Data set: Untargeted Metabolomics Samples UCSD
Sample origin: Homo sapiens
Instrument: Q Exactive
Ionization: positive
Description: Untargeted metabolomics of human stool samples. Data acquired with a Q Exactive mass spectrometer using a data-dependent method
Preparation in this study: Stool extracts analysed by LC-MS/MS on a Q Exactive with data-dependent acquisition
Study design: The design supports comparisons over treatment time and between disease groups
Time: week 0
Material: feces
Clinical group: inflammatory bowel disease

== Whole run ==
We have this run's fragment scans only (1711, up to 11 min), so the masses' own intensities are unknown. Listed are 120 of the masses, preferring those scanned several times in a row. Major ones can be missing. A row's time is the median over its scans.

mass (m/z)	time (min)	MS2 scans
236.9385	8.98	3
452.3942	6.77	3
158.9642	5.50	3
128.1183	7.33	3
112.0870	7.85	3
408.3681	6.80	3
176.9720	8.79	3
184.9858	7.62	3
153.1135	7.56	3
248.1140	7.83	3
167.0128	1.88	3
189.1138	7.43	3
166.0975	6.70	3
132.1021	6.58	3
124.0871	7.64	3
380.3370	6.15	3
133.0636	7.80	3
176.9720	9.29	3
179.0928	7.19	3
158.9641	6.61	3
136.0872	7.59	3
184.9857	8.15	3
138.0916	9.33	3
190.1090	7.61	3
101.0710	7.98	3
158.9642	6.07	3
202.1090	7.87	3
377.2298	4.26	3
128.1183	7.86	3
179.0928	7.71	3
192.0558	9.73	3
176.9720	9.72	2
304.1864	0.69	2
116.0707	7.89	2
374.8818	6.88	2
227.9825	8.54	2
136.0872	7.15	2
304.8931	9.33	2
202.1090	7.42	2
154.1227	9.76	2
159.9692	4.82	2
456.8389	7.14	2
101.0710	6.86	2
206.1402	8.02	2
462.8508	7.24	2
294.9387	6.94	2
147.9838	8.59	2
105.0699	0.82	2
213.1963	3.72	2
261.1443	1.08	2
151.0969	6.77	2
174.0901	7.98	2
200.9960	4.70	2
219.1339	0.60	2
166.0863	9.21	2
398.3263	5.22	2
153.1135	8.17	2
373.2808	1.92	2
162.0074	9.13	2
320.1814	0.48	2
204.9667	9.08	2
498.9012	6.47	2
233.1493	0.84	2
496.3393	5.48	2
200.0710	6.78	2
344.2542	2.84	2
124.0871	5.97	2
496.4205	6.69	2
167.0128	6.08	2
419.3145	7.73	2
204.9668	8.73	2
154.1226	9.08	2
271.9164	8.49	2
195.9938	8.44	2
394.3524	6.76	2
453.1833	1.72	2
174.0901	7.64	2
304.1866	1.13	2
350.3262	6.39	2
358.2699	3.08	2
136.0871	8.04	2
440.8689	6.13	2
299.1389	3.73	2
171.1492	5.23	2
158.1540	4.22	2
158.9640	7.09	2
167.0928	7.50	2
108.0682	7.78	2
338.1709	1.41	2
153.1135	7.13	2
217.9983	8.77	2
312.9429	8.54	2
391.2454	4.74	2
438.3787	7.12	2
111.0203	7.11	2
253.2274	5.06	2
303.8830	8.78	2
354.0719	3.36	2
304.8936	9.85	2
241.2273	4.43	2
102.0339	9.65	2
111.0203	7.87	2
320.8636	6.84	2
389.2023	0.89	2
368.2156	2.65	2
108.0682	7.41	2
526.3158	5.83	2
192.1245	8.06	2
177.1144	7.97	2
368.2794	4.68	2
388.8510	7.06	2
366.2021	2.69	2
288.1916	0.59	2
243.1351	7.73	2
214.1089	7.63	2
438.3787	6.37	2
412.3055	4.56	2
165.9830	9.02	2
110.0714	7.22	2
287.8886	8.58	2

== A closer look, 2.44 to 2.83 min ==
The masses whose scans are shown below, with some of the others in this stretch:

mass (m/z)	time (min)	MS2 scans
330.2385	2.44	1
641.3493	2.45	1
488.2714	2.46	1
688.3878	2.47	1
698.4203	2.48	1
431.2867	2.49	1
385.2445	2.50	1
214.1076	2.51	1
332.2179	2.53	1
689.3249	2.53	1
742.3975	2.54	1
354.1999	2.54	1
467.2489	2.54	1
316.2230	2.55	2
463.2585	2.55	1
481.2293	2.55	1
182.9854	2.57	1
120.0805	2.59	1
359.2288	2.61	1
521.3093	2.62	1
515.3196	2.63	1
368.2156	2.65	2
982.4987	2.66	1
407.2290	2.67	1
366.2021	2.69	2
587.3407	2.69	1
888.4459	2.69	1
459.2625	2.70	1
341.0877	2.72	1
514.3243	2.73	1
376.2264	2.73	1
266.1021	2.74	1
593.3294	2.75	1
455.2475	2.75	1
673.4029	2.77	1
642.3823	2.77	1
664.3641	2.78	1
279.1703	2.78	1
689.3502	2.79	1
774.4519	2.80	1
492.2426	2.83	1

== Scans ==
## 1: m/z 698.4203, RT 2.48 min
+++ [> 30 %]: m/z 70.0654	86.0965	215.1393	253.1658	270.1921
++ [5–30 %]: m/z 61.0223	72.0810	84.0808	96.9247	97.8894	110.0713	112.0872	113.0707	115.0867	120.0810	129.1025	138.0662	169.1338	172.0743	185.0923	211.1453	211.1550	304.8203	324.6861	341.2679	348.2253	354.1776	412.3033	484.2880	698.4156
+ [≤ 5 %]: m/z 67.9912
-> Ion C31H56N9O9+, likely [M+H]+ of C31H55N9O9; structure open. Likely class: Polypeptides.

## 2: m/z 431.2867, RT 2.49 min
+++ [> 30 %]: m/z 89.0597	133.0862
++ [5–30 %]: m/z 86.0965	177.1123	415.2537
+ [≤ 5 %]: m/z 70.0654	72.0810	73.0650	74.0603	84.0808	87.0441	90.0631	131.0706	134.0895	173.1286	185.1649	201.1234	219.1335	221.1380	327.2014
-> Ion formula probably C20H39N4O6+. This spectrum alone may not be enough to confirm it.

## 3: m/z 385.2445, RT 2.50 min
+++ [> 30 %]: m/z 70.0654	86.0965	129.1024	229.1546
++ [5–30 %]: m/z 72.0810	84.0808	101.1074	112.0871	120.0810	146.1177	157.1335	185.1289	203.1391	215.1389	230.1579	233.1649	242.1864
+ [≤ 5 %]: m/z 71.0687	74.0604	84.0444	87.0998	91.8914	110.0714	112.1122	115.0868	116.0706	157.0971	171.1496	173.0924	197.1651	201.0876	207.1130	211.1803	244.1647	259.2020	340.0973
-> Ion C18H33N4O5+, likely [M+H]+ of C18H32N4O5; structure open.
Possible structures for C18H32N4O5 [M+H]+ (probability): CCC(C)C(NC(=O)C(NC(=O)CN)C(C)C)C(=O)N1CCCC1C(=O)O (in silico): 7% | CC(C)CC(NC(=O)C(NC(=O)CN)C(C)C)C(=O)N1CCCC1C(=O)O (in silico): 4% | other: 89%

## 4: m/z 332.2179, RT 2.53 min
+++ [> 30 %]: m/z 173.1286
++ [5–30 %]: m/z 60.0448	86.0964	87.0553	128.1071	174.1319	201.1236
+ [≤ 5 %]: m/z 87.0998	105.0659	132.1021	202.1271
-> Ion C15H30N3O5+, likely [M+H]+ of C15H29N3O5; structure open. Likely class: Carboxylic acids and derivatives.
Possible structures for C15H29N3O5 [M+H]+ (probability): Ser-Ile-Ile, CCC(C)C(NC(=O)C(NC(=O)C(N)CO)C(C)CC)C(=O)O: 16% | Ser-Ile-Leu, CCC(C)C(NC(=O)C(N)CO)C(=O)NC(CC(C)C)C(=O)O: 10% | Ser-Leu-Leu, CC(C)CC(NC(=O)C(CC(C)C)NC(=O)C(N)CO)C(=O)O: 4% | Ser-Leu-Ile, CCC(C)C(NC(=O)C(CC(C)C)NC(=O)C(N)CO)C(=O)O: 4% | other: 66%

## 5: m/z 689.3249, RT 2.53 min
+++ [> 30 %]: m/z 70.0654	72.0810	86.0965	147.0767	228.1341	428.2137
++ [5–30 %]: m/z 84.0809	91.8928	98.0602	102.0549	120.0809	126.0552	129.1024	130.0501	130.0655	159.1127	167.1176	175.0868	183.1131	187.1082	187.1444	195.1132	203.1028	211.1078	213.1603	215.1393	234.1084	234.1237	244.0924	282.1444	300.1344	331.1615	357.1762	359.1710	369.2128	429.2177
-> Ion C31H45N8O10+, likely [M+H]+ of C31H44N8O10; structure open.

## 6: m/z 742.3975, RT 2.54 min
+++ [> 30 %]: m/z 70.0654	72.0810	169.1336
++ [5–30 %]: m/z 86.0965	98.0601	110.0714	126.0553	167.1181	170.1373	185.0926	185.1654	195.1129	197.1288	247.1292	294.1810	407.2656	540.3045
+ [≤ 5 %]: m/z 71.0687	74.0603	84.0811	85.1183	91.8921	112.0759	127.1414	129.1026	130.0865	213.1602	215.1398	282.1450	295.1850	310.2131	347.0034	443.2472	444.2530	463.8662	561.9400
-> Low-mass fragments fit 169.1336 C9H17N2O+, 98.0601 C5H8NO+, 86.0965 C5H12N+, 72.0810 C4H10N+, 70.0654 C4H8N+. Possible markers: 86.0965 (leucine or isoleucine immonium), 70.0654 (proline immonium).

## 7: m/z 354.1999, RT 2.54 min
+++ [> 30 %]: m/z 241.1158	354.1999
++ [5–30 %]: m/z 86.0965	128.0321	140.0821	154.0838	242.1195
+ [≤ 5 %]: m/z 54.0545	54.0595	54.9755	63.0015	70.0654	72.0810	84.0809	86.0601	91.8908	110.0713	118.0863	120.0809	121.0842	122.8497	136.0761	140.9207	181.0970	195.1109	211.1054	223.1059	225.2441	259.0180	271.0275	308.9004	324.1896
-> Appears at about the same time as scan 4, and together they fit one molecule, C15H29N3O5, as [M+H]+ there and [M+Na]+ here. That would make the ion C15H29N3NaO5+.

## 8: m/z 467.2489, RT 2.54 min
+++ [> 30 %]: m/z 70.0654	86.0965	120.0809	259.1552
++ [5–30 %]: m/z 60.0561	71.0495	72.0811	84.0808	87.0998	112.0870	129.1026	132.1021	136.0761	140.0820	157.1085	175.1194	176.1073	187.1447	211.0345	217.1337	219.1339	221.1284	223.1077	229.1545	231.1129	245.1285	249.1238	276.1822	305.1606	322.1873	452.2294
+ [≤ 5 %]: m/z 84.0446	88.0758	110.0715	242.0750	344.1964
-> Low-mass fragments fit 157.1085 C6H13N4O+, 120.0809 C8H10N+, 112.0870 C5H10N3+, 86.0965 C5H12N+, 70.0654 C4H8N+. Possible markers: 120.0809 (phenylalanine immonium), 86.0965 (leucine or isoleucine immonium), 70.0654 (proline immonium).

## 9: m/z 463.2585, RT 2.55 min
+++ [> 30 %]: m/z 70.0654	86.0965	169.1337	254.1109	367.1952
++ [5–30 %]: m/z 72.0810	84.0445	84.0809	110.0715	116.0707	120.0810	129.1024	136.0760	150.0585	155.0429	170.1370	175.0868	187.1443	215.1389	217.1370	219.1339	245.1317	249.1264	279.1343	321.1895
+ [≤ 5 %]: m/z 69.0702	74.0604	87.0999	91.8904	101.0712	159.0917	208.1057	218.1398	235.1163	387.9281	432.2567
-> Ion C20H39N4O6S+, likely [M+H]+ of C20H38N4O6S; structure open. Likely class: Carboxylic acids and derivatives. This scan alone may not settle the call.

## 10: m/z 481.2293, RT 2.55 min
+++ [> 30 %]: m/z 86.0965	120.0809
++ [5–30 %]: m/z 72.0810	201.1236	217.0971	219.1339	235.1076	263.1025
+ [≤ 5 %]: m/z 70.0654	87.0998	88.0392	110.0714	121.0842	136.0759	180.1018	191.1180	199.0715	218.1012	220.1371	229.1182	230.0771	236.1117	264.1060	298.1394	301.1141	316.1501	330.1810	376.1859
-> Ion C22H33N4O8+, likely [M+H]+ of C22H32N4O8; structure open. Likely class: Polypeptides.
Possible structures for C22H32N4O8 [M+H]+ (probability): CC(C)CC(NC(=O)C(CC(=O)O)NC(=O)C(N)Cc1ccccc1)C(=O)NC(CO)C(=O)O (in silico): 10% | other: 90%

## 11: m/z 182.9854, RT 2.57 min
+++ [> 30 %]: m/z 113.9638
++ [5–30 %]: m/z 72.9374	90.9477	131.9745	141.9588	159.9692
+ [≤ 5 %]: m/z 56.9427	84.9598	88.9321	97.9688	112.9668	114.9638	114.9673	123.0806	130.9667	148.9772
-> Likely inorganic or metal-containing ion.

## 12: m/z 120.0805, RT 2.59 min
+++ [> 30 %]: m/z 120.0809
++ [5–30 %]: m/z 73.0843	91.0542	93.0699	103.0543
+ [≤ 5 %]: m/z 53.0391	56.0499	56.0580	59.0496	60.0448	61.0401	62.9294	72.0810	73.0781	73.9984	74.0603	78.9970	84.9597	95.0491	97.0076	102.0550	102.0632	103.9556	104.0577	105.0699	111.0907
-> Ion formula C8H10N+; adduct and structure open.

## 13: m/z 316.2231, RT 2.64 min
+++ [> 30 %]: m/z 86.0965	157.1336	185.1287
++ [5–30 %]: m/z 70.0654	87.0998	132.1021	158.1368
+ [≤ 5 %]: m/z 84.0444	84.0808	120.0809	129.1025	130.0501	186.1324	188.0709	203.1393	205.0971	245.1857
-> Ion C15H30N3O4+, likely [M+H]+ of C15H29N3O4; structure open.
Possible structures for C15H29N3O4 [M+H]+ (probability): Ala-Ile-Ile, CCC(C)C(NC(=O)C(NC(=O)C(C)N)C(C)CC)C(=O)O: 8% | Ala-Ile-Leu, CCC(C)C(NC(=O)C(C)N)C(=O)NC(CC(C)C)C(=O)O: 6% | Ala-Leu-Ile, CCC(C)C(NC(=O)C(CC(C)C)NC(=O)C(C)N)C(=O)O: 5% | Ala-Leu-Leu, CC(C)CC(NC(=O)C(CC(C)C)NC(=O)C(C)N)C(=O)O: 3% | other: 78%

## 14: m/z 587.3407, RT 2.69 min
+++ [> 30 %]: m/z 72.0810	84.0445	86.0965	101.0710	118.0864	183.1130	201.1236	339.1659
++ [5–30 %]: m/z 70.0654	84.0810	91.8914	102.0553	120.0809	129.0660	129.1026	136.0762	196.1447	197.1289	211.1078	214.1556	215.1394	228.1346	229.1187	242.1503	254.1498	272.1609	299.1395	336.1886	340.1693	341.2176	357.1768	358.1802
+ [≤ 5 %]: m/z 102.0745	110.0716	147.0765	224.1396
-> Ion C26H47N6O9+, likely [M+H]+ of C26H46N6O9; structure open. Likely class: Carboxylic acids and derivatives.

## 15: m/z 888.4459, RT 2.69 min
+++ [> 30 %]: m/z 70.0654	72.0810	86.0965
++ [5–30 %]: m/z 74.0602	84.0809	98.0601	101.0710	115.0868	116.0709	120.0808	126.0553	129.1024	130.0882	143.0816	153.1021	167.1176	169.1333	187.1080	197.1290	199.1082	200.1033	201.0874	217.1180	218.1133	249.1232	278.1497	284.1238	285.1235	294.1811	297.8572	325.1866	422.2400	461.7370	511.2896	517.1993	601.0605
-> Low-mass fragments fit 129.1024 C6H13N2O+, 120.0808 C8H10N+, 86.0965 C5H12N+, 72.0810 C4H10N+, 70.0654 C4H8N+. Possible markers: 120.0808 (phenylalanine immonium), 86.0965 (leucine or isoleucine immonium), 70.0654 (proline immonium).

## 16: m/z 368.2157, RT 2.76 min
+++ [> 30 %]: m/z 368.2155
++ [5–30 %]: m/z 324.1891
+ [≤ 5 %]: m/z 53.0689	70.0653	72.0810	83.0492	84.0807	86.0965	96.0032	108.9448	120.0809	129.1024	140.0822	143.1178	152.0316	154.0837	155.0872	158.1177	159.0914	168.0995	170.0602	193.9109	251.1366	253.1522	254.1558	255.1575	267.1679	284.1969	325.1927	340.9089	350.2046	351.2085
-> Ion formula probably C16H31N3NaO5+.

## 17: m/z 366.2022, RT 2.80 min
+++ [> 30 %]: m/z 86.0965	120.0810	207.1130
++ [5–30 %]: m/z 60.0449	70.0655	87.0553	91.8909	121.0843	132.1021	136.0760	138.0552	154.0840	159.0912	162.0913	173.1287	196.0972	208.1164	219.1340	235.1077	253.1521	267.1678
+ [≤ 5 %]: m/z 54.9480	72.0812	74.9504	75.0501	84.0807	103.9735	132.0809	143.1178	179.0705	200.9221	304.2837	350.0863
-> [M+H]+ of C18H27N3O5; a weak lead is Leu-Ser-Phe, CC(C)CC(N)C(=O)NC(CO)C(=O)NC(Cc1ccccc1)C(=O)O or something close to it. Likely class: Polypeptides.

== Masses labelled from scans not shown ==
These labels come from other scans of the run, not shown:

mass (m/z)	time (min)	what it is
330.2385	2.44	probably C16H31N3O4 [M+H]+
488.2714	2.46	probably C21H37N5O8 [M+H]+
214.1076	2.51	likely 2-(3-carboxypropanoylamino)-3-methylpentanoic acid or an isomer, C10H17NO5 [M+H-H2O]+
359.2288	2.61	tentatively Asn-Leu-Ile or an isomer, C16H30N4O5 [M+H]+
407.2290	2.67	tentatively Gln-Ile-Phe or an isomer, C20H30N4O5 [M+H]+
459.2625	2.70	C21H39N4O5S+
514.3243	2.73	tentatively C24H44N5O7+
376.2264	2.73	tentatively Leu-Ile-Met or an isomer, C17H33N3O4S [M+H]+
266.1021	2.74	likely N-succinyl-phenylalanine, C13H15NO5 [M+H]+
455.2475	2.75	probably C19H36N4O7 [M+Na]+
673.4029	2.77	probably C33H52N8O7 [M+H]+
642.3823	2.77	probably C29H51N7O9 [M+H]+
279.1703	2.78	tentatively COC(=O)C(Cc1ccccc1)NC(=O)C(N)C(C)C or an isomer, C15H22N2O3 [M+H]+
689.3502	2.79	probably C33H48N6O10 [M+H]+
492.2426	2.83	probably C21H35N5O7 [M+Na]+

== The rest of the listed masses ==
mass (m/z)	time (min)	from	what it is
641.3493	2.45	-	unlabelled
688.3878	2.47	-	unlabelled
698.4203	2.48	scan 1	probably C31H55N9O9 [M+H]+
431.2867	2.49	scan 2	tentatively C20H39N4O6+
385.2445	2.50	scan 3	probably C18H32N4O5 [M+H]+
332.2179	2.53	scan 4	probably C15H29N3O5 [M+H]+
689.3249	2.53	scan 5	probably C31H44N8O10 [M+H]+
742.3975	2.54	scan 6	unlabelled
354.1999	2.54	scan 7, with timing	probably [M+Na]+ of the molecule that gives 332.2179 (C15H29N3O5)
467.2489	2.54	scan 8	unlabelled
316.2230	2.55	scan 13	probably C15H29N3O4 [M+H]+
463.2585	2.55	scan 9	probably C20H38N4O6S [M+H]+
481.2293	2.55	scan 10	probably C22H32N4O8 [M+H]+
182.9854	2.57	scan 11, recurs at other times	probably an inorganic or metal-containing ion (perhaps background, or a peak's tail)
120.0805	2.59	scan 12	C8H10N+
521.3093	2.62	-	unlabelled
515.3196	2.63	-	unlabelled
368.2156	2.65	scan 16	tentatively C16H31N3NaO5+
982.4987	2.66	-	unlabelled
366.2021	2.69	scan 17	tentatively Leu-Ser-Phe or an isomer, C18H27N3O5 [M+H]+
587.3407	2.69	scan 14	probably C26H46N6O9 [M+H]+
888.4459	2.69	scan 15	unlabelled
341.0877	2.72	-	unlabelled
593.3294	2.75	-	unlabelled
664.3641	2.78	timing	probably [M+Na]+ of the molecule that gives 642.3823 (C29H51N7O9)
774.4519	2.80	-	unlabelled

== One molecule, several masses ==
- At 2.53 min, 2 masses probably come from one molecule, C15H29N3O5: 332.2179 [M+H]+ and 354.1999 [M+Na]+.
- At 2.77 min, 2 masses probably come from one molecule, C29H51N7O9: 642.3823 [M+H]+ and 664.3641 [M+Na]+.